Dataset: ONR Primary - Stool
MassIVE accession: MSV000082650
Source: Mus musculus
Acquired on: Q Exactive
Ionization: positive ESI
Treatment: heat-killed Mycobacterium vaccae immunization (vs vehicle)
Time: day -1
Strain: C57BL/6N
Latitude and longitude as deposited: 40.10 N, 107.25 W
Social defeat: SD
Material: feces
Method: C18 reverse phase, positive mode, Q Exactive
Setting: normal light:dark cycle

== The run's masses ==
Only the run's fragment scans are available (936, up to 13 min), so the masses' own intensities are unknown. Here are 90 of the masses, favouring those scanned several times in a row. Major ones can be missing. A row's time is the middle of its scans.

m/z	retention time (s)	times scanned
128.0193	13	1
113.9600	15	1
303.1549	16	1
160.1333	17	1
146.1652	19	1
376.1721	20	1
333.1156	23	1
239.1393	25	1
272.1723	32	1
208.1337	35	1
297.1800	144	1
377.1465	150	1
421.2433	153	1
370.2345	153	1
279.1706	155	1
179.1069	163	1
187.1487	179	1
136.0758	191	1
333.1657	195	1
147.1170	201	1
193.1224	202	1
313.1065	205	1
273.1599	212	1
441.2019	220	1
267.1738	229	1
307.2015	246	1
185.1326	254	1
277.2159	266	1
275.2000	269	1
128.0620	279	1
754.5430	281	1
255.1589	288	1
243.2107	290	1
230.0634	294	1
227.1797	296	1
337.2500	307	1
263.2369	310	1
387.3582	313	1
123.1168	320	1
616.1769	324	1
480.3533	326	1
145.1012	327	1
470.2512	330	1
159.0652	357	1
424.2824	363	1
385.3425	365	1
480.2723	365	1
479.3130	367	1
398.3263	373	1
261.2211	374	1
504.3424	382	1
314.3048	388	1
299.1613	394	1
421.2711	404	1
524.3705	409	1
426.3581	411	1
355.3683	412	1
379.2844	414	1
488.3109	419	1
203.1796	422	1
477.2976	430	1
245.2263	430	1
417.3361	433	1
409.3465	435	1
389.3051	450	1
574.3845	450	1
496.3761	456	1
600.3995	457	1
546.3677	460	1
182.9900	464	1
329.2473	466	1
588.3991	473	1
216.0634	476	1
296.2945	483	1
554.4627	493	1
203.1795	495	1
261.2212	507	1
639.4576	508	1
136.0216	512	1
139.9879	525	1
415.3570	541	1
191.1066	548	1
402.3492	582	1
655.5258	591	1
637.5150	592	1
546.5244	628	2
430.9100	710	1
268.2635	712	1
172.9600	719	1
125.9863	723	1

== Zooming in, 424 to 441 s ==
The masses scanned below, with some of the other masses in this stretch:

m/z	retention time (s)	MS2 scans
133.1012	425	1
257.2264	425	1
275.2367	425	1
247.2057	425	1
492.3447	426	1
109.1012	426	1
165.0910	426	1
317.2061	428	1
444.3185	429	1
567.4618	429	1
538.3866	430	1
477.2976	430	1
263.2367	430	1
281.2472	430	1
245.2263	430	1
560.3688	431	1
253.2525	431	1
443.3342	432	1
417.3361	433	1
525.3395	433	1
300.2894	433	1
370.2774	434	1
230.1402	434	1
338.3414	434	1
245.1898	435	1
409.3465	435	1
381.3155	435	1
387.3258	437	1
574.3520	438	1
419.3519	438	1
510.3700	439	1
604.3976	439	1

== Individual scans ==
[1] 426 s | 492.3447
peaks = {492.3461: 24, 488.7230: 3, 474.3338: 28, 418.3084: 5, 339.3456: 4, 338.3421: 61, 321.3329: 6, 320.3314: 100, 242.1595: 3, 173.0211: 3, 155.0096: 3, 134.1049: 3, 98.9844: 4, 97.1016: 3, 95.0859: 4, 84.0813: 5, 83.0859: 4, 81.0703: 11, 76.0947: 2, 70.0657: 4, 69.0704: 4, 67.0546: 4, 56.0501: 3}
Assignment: [M+H]+ of LPE O-20:2, C25H50NO6P. Confidence 0.94.
Peak assignments:
  81.0703 C6H9+
  84.0813 C5H10N+
  95.0859 C7H11+
  320.3314 C22H42N+ (C3H9O6P lost)
  338.3421 C22H44NO+ (C3H7O5P lost)
  418.3084 C22H45NO4P+ (C3H6O2 lost)
  474.3338 C25H49NO5P+ (H2O lost)
  492.3461 precursor

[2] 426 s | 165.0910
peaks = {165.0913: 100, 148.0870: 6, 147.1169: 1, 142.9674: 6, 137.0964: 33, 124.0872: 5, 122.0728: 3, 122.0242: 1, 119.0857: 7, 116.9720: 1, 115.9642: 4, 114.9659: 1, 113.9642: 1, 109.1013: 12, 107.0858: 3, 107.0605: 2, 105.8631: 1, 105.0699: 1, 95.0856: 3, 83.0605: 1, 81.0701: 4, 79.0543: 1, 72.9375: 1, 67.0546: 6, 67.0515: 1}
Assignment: Tentatively Duroquinone, CC1=C(C)C(=O)C(C)=C(C)C1=O (C10H12O2, [M+H]+). Confidence 0.61.
Ranked candidates for C10H12O2 [M+H]+:
  0.61 Duroquinone, CC1=C(C)C(=O)C(C)=C(C)C1=O
  0.39 other
Peak assignments:
  67.0546 C5H7+ (C5H6O2 lost)
  81.0701 C6H9+ (C4H4O2 lost)
  95.0856 C7H11+ (C3H2O2 lost)
  107.0858 C8H11+ (C2H2O2 lost)
  109.1013 C8H13+ (C2O2 lost)
  119.0857 C9H11+ (CH2O2 lost)
  122.0728 C8H10O+•
  137.0964 C9H13O+ (CO lost)
  165.0913 precursor

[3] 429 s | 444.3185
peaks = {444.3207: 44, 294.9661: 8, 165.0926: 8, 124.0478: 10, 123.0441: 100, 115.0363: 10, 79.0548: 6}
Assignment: Fragments with one fitting formula: 123.0441 C7H7O2+, 79.0548 C6H7+.

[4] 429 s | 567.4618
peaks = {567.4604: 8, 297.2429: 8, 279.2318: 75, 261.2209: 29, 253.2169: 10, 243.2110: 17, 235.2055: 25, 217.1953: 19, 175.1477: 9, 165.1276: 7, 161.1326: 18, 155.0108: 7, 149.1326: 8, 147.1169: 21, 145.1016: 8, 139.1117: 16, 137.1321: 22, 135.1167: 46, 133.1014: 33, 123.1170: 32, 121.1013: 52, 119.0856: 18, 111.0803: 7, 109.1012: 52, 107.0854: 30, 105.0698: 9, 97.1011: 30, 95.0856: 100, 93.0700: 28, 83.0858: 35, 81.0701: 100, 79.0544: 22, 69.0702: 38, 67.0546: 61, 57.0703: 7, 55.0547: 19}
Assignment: Best ion formula, uncertain: C34H63O6+. Confidence 0.53.
Peak assignments:
  55.0547 C4H7+
  57.0703 C4H9+
  67.0546 C5H7+
  69.0702 C5H9+
  79.0544 C6H7+
  81.0701 C6H9+
  83.0858 C6H11+
  93.0700 C7H9+
  95.0856 C7H11+
  97.1011 C7H13+
  105.0698 C8H9+
  107.0854 C8H11+
  109.1012 C8H13+
  111.0803 C7H11O+
  119.0856 C9H11+
  121.1013 C9H13+
  123.1170 C9H15+
  133.1014 C10H13+
  135.1167 C10H15+
  137.1321 C10H17+
  139.1117 C9H15O+
  145.1016 C11H13+
  147.1169 C11H15+
  149.1326 C11H17+
  161.1326 C12H17+
  165.1276 C11H17O+
  175.1477 C13H19+
  217.1953 C16H25+
  235.2055 C16H27O+
  243.2110 C18H27+
  253.2169 C16H29O2+
  261.2209 C18H29O+
  279.2318 C18H31O2+
  297.2429 C18H33O3+
  567.4604 precursor

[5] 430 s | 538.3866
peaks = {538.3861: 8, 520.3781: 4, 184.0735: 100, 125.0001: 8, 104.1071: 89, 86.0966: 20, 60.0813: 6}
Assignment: Level 3: LPC 19:0 | C27H56NO7P | [M+H]+.
Peak assignments:
  60.0813 C3H10N+
  86.0966 C5H12N+
  104.1071 C5H14NO+
  125.0001 C2H6O4P+
  184.0735 C5H15NO4P+
  538.3861 precursor

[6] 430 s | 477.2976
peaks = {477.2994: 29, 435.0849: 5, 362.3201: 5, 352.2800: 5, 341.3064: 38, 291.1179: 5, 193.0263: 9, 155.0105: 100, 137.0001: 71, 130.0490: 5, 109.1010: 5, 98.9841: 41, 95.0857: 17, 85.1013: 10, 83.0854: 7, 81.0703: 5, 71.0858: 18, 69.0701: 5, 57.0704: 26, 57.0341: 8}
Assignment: Ranked ion formulas (unconfirmed): C24H46O7P+ 0.56. Top candidate: [M+H]+ of C24H45O7P. If C24H46O7P+: fragment formulas: 341.3064 C21H41O3+, 193.0263 C6H10O5P+, 155.0105 C3H8O5P+, 137.0001 C3H6O4P+, 109.1010 C8H13+, 98.9841 H4O4P+, 95.0857 C7H11+, 85.1013 C6H13+, 83.0854 C6H11+, 81.0703 C6H9+, 71.0858 C5H11+, 69.0701 C5H9+, 57.0704 C4H9+, 57.0341 C3H5O+. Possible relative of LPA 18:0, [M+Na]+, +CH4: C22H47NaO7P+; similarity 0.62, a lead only.

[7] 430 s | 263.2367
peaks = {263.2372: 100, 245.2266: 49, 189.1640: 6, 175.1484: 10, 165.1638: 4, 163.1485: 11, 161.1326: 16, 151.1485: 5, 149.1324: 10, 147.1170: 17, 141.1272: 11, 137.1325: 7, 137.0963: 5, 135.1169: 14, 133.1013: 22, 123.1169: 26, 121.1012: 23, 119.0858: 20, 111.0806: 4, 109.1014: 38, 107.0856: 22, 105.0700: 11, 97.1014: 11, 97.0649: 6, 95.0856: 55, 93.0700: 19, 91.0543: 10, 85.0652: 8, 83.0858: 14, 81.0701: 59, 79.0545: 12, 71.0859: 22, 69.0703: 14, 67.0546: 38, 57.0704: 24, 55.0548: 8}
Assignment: Ion formula C18H31O+; adduct and structure open. Confidence 1.00. Likely class: Fatty Acyls.
Peak assignments:
  55.0548 C4H7+
  57.0704 C4H9+
  67.0546 C5H7+ (C13H24O lost)
  69.0703 C5H9+ (C13H22O lost)
  71.0859 C5H11+ (C13H20O lost)
  79.0545 C6H7+ (C12H24O lost)
  81.0701 C6H9+ (C12H22O lost)
  83.0858 C6H11+ (C12H20O lost)
  85.0652 C5H9O+ (C13H22 lost)
  91.0543 C7H7+ (C11H24O lost)
  93.0700 C7H9+ (C11H22O lost)
  95.0856 C7H11+ (C11H20O lost)
  97.0649 C6H9O+ (C12H22 lost)
  97.1014 C7H13+ (C11H18O lost)
  105.0700 C8H9+ (C10H22O lost)
  107.0856 C8H11+ (C10H20O lost)
  109.1014 C8H13+ (C10H18O lost)
  111.0806 C7H11O+ (C11H20 lost)
  119.0858 C9H11+ (C9H20O lost)
  121.1012 C9H13+ (C9H18O lost)
  123.1169 C9H15+ (C9H16O lost)
  133.1013 C10H13+ (C8H18O lost)
  135.1169 C10H15+ (C8H16O lost)
  137.0963 C9H13O+ (C9H18 lost)
  137.1325 C10H17+ (C8H14O lost)
  141.1272 C9H17O+ (C9H14 lost)
  147.1170 C11H15+ (C7H16O lost)
  149.1324 C11H17+ (C7H14O lost)
  151.1485 C11H19+ (C7H12O lost)
  161.1326 C12H17+ (C6H14O lost)
  163.1485 C12H19+ (C6H12O lost)
  165.1638 C12H21+ (C6H10O lost)
  175.1484 C13H19+ (C5H12O lost)
  189.1640 C14H21+ (C4H10O lost)
  245.2266 C18H29+ (H2O lost)
  263.2372 precursor

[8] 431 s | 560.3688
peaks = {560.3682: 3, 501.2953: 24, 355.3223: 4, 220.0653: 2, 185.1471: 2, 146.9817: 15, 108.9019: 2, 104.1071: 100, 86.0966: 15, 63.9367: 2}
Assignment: Comes out with scan 5, and together they fit one molecule, C27H56NO7P, as [M+H]+ there and [M+Na]+ here. Probably LPC 19:0, C27H56NO7P, as [M+Na]+. Confidence 0.89.
Peak assignments:
  86.0966 C5H12N+
  104.1071 C5H14NO+
  146.9817 C2H5NaO4P+
  501.2953 C24H47NaO7P+ (C3H9N lost)
  560.3682 precursor

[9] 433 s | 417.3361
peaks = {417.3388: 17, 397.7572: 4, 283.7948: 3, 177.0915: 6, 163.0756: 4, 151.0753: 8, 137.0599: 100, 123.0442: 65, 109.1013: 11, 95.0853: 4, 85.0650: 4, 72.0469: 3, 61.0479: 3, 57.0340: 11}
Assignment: Ion formula C27H45O3+; adduct and structure open. Confidence 0.95.
Peak assignments:
  57.0340 C3H5O+
  85.0650 C5H9O+
  95.0853 C7H11+
  109.1013 C8H13+
  123.0442 C7H7O2+
  137.0599 C8H9O2+
  151.0753 C9H11O2+
  177.0915 C11H13O2+
  417.3388 precursor

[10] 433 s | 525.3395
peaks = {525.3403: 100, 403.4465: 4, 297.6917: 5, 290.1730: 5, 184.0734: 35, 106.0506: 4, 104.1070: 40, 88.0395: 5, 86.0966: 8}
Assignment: Fragments with one fitting formula: 106.0506 C3H8NO3+, 104.1070 C5H14NO+, 88.0395 C3H6NO2+, 86.0966 C5H12N+.

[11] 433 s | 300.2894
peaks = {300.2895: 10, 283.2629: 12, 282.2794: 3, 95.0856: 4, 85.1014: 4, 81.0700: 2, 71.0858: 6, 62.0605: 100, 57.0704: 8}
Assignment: C18H37NO2, seen as [M+H]+. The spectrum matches Palmitoylethanolamide, CCCCCCCCCCCCCCCC(=O)NCCO (MSI level 2). Chain isomers are possible. Class: Organic acids and derivatives > Carboximidic acids and derivatives.
Peak assignments:
  57.0704 C4H9+
  62.0605 C2H8NO+
  71.0858 C5H11+
  81.0700 C6H9+
  85.1014 C6H13+
  95.0856 C7H11+
  282.2794 C18H36NO+ (H2O lost)
  283.2629 C18H35O2+ (NH3 lost)
  300.2895 precursor

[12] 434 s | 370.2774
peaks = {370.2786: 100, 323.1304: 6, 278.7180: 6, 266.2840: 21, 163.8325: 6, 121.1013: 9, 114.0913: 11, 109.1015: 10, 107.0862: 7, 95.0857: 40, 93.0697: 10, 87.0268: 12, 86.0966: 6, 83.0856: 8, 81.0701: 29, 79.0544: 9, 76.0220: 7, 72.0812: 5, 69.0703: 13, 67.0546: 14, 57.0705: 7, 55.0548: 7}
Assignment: Best ion formula, uncertain: C21H40NO2S+. Confidence 0.66.
Ranked candidates for C21H39NO2S [M+H]+:
  0.16 CCCCCCCCC=CCCCCCCCC1NC(C(=O)O)CS1 (in silico)
  0.84 other
Peak assignments:
  55.0548 C4H7+
  57.0705 C4H9+
  67.0546 C5H7+
  69.0703 C5H9+
  72.0812 C4H10N+
  76.0220 C2H6NS+
  79.0544 C6H7+
  81.0701 C6H9+
  83.0856 C6H11+
  86.0966 C5H12N+
  87.0268 C4H7S+
  93.0697 C7H9+
  95.0857 C7H11+
  107.0862 C8H11+
  109.1015 C8H13+
  114.0913 C6H12NO+
  121.1013 C9H13+
  266.2840 C18H36N+ (C3H4O2S lost)
  370.2786 precursor

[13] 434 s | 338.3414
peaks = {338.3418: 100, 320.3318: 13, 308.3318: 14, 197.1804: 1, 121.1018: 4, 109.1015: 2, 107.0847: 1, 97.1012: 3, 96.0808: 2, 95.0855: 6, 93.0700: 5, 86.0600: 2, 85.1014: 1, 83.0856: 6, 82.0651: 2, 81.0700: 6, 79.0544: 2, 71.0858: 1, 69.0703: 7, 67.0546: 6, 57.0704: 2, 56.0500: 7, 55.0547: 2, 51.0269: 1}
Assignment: Ion formula C22H44NO+; adduct and structure open. Confidence 1.00.
Peak assignments:
  55.0547 C4H7+
  56.0500 C3H6N+
  57.0704 C4H9+
  67.0546 C5H7+
  69.0703 C5H9+
  71.0858 C5H11+
  79.0544 C6H7+
  81.0700 C6H9+
  82.0651 C5H8N+
  83.0856 C6H11+
  85.1014 C6H13+
  86.0600 C4H8NO+
  93.0700 C7H9+
  95.0855 C7H11+
  96.0808 C6H10N+
  97.1012 C7H13+
  107.0847 C8H11+
  109.1015 C8H13+
  121.1018 C9H13+
  308.3318 C21H42N+ (CH2O lost)
  320.3318 C22H42N+ (H2O lost)
  338.3418 precursor

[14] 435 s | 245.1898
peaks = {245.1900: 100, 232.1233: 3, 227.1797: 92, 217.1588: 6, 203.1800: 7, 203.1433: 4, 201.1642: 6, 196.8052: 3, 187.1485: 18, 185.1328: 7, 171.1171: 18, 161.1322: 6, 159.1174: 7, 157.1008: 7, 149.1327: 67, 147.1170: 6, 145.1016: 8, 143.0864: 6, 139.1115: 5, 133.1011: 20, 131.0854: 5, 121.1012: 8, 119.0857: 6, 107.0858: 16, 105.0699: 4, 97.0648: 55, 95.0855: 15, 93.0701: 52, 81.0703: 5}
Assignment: Ion formula C17H25O+; adduct and structure open. Confidence 1.00.
Peak assignments:
  81.0703 C6H9+ (C11H16O lost)
  93.0701 C7H9+ (C10H16O lost)
  95.0855 C7H11+ (C10H14O lost)
  97.0648 C6H9O+ (C11H16 lost)
  105.0699 C8H9+ (C9H16O lost)
  107.0858 C8H11+ (C9H14O lost)
  119.0857 C9H11+ (C8H14O lost)
  121.1012 C9H13+ (C8H12O lost)
  131.0854 C10H11+ (C7H14O lost)
  133.1011 C10H13+ (C7H12O lost)
  139.1115 C9H15O+ (C8H10 lost)
  143.0864 C11H11+ (C6H14O lost)
  145.1016 C11H13+ (C6H12O lost)
  147.1170 C11H15+ (C6H10O lost)
  149.1327 C11H17+ (C6H8O lost)
  157.1008 C12H13+ (C5H12O lost)
  159.1174 C12H15+ (C5H10O lost)
  161.1322 C12H17+ (C5H8O lost)
  171.1171 C13H15+ (C4H10O lost)
  185.1328 C14H17+ (C3H8O lost)
  187.1485 C14H19+ (C3H6O lost)
  201.1642 C15H21+ (C2H4O lost)
  203.1800 C15H23+ (C2H2O lost)
  217.1588 C15H21O+ (C2H4 lost)
  227.1797 C17H23+ (H2O lost)
  245.1900 precursor

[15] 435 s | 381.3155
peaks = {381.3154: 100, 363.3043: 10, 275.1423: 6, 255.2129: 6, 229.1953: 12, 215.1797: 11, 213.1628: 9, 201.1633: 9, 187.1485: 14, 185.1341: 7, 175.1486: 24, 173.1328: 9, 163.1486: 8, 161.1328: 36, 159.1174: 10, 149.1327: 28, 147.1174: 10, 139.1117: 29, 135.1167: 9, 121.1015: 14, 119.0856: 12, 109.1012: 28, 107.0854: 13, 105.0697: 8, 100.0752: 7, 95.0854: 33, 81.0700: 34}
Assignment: Ion formula C27H41O+; adduct and structure open. Confidence 0.96.
Peak assignments:
  81.0700 C6H9+
  95.0854 C7H11+
  105.0697 C8H9+
  107.0854 C8H11+
  109.1012 C8H13+
  119.0856 C9H11+
  121.1015 C9H13+
  135.1167 C10H15+
  139.1117 C9H15O+
  147.1174 C11H15+
  149.1327 C11H17+
  159.1174 C12H15+
  161.1328 C12H17+
  163.1486 C12H19+
  173.1328 C13H17+
  175.1486 C13H19+
  187.1485 C14H19+ (C13H22O lost)
  201.1633 C15H21+ (C12H20O lost)
  215.1797 C16H23+ (C11H18O lost)
  229.1953 C17H25+ (C10H16O lost)
  363.3043 C27H39+ (H2O lost)
  381.3154 precursor

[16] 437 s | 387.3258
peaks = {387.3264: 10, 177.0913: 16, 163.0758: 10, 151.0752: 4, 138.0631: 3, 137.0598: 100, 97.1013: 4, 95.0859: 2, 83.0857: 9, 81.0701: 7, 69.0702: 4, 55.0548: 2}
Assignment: Ion formula C26H43O2+; adduct and structure open. Confidence 0.96.
Peak assignments:
  69.0702 C5H9+
  81.0701 C6H9+
  83.0857 C6H11+
  137.0598 C8H9O2+
  163.0758 C10H11O2+
  177.0913 C11H13O2+
  387.3264 precursor

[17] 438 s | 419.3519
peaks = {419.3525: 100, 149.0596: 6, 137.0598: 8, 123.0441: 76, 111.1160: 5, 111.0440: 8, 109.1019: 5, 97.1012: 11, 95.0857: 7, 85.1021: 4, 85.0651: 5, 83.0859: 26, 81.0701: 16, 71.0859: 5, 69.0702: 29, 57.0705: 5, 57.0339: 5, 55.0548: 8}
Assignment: Ion formula C27H47O3+; adduct and structure open. Confidence 0.99.
Ranked candidates for C27H46O3 [M+H]+:
  0.05 1-(3,5-dihydroxyphenyl)henicosan-2-one, CCCCCCCCCCCCCCCCCCCC(=O)Cc1cc(O)cc(O)c1
  0.03 2-(21-hydroxyhenicos-1-enyl)benzene-1,3-diol, OCCCCCCCCCCCCCCCCCCCC=Cc1c(O)cccc1O
  0.03 OCCCCCCC=CCCCCCCCCCCCCCc1cc(O)cc(O)c1 (in silico)
  0.89 other
Peak assignments:
  55.0548 C4H7+
  57.0339 C3H5O+
  57.0705 C4H9+
  69.0702 C5H9+
  71.0859 C5H11+
  81.0701 C6H9+
  83.0859 C6H11+
  85.0651 C5H9O+
  85.1021 C6H13+
  95.0857 C7H11+
  97.1012 C7H13+
  109.1019 C8H13+
  111.0440 C6H7O2+
  111.1160 C8H15+
  123.0441 C7H7O2+
  137.0598 C8H9O2+
  149.0596 C9H9O2+
  419.3525 precursor

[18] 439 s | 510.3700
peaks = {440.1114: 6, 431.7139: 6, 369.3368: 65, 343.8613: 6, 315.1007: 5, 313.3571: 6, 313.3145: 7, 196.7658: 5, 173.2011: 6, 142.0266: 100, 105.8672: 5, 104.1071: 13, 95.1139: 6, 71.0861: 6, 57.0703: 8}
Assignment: Fragments with one fitting formula: 173.2011 C10H25N2+, 104.1071 C5H14NO+, 71.0861 C5H11+, 57.0703 C4H9+.

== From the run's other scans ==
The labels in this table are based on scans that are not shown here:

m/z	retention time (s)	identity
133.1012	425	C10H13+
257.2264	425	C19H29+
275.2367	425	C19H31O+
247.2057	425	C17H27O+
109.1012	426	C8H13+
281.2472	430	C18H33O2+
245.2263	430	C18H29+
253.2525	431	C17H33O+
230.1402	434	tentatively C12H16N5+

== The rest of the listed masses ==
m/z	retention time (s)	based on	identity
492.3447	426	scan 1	LPE O-20:2, C25H50NO6P [M+H]+
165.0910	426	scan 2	tentatively Duroquinone, C10H12O2 [M+H]+
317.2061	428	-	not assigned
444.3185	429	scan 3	not assigned
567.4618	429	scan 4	tentatively C34H63O6+
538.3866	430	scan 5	LPC 19:0, C27H56NO7P [M+H]+
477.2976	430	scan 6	not assigned
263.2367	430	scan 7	C18H31O+
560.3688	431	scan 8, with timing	probably [M+Na]+ of the molecule that gives 538.3866 (LPC 19:0)
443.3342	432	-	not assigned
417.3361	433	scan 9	C27H45O3+
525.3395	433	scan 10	not assigned
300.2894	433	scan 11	putatively Palmitoylethanolamide or an isomer, C18H37NO2 [M+H]+
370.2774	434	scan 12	tentatively C21H40NO2S+
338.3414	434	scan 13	C22H44NO+
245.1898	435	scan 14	C17H25O+
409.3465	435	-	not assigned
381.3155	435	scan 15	C27H41O+
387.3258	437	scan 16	C26H43O2+
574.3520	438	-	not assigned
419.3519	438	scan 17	C27H47O3+
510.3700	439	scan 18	not assigned
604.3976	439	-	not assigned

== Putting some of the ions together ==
- At 430 s, 2 masses probably come from one molecule, LPC 19:0 (C27H56NO7P): 538.3866 [M+H]+ and 560.3688 [M+Na]+.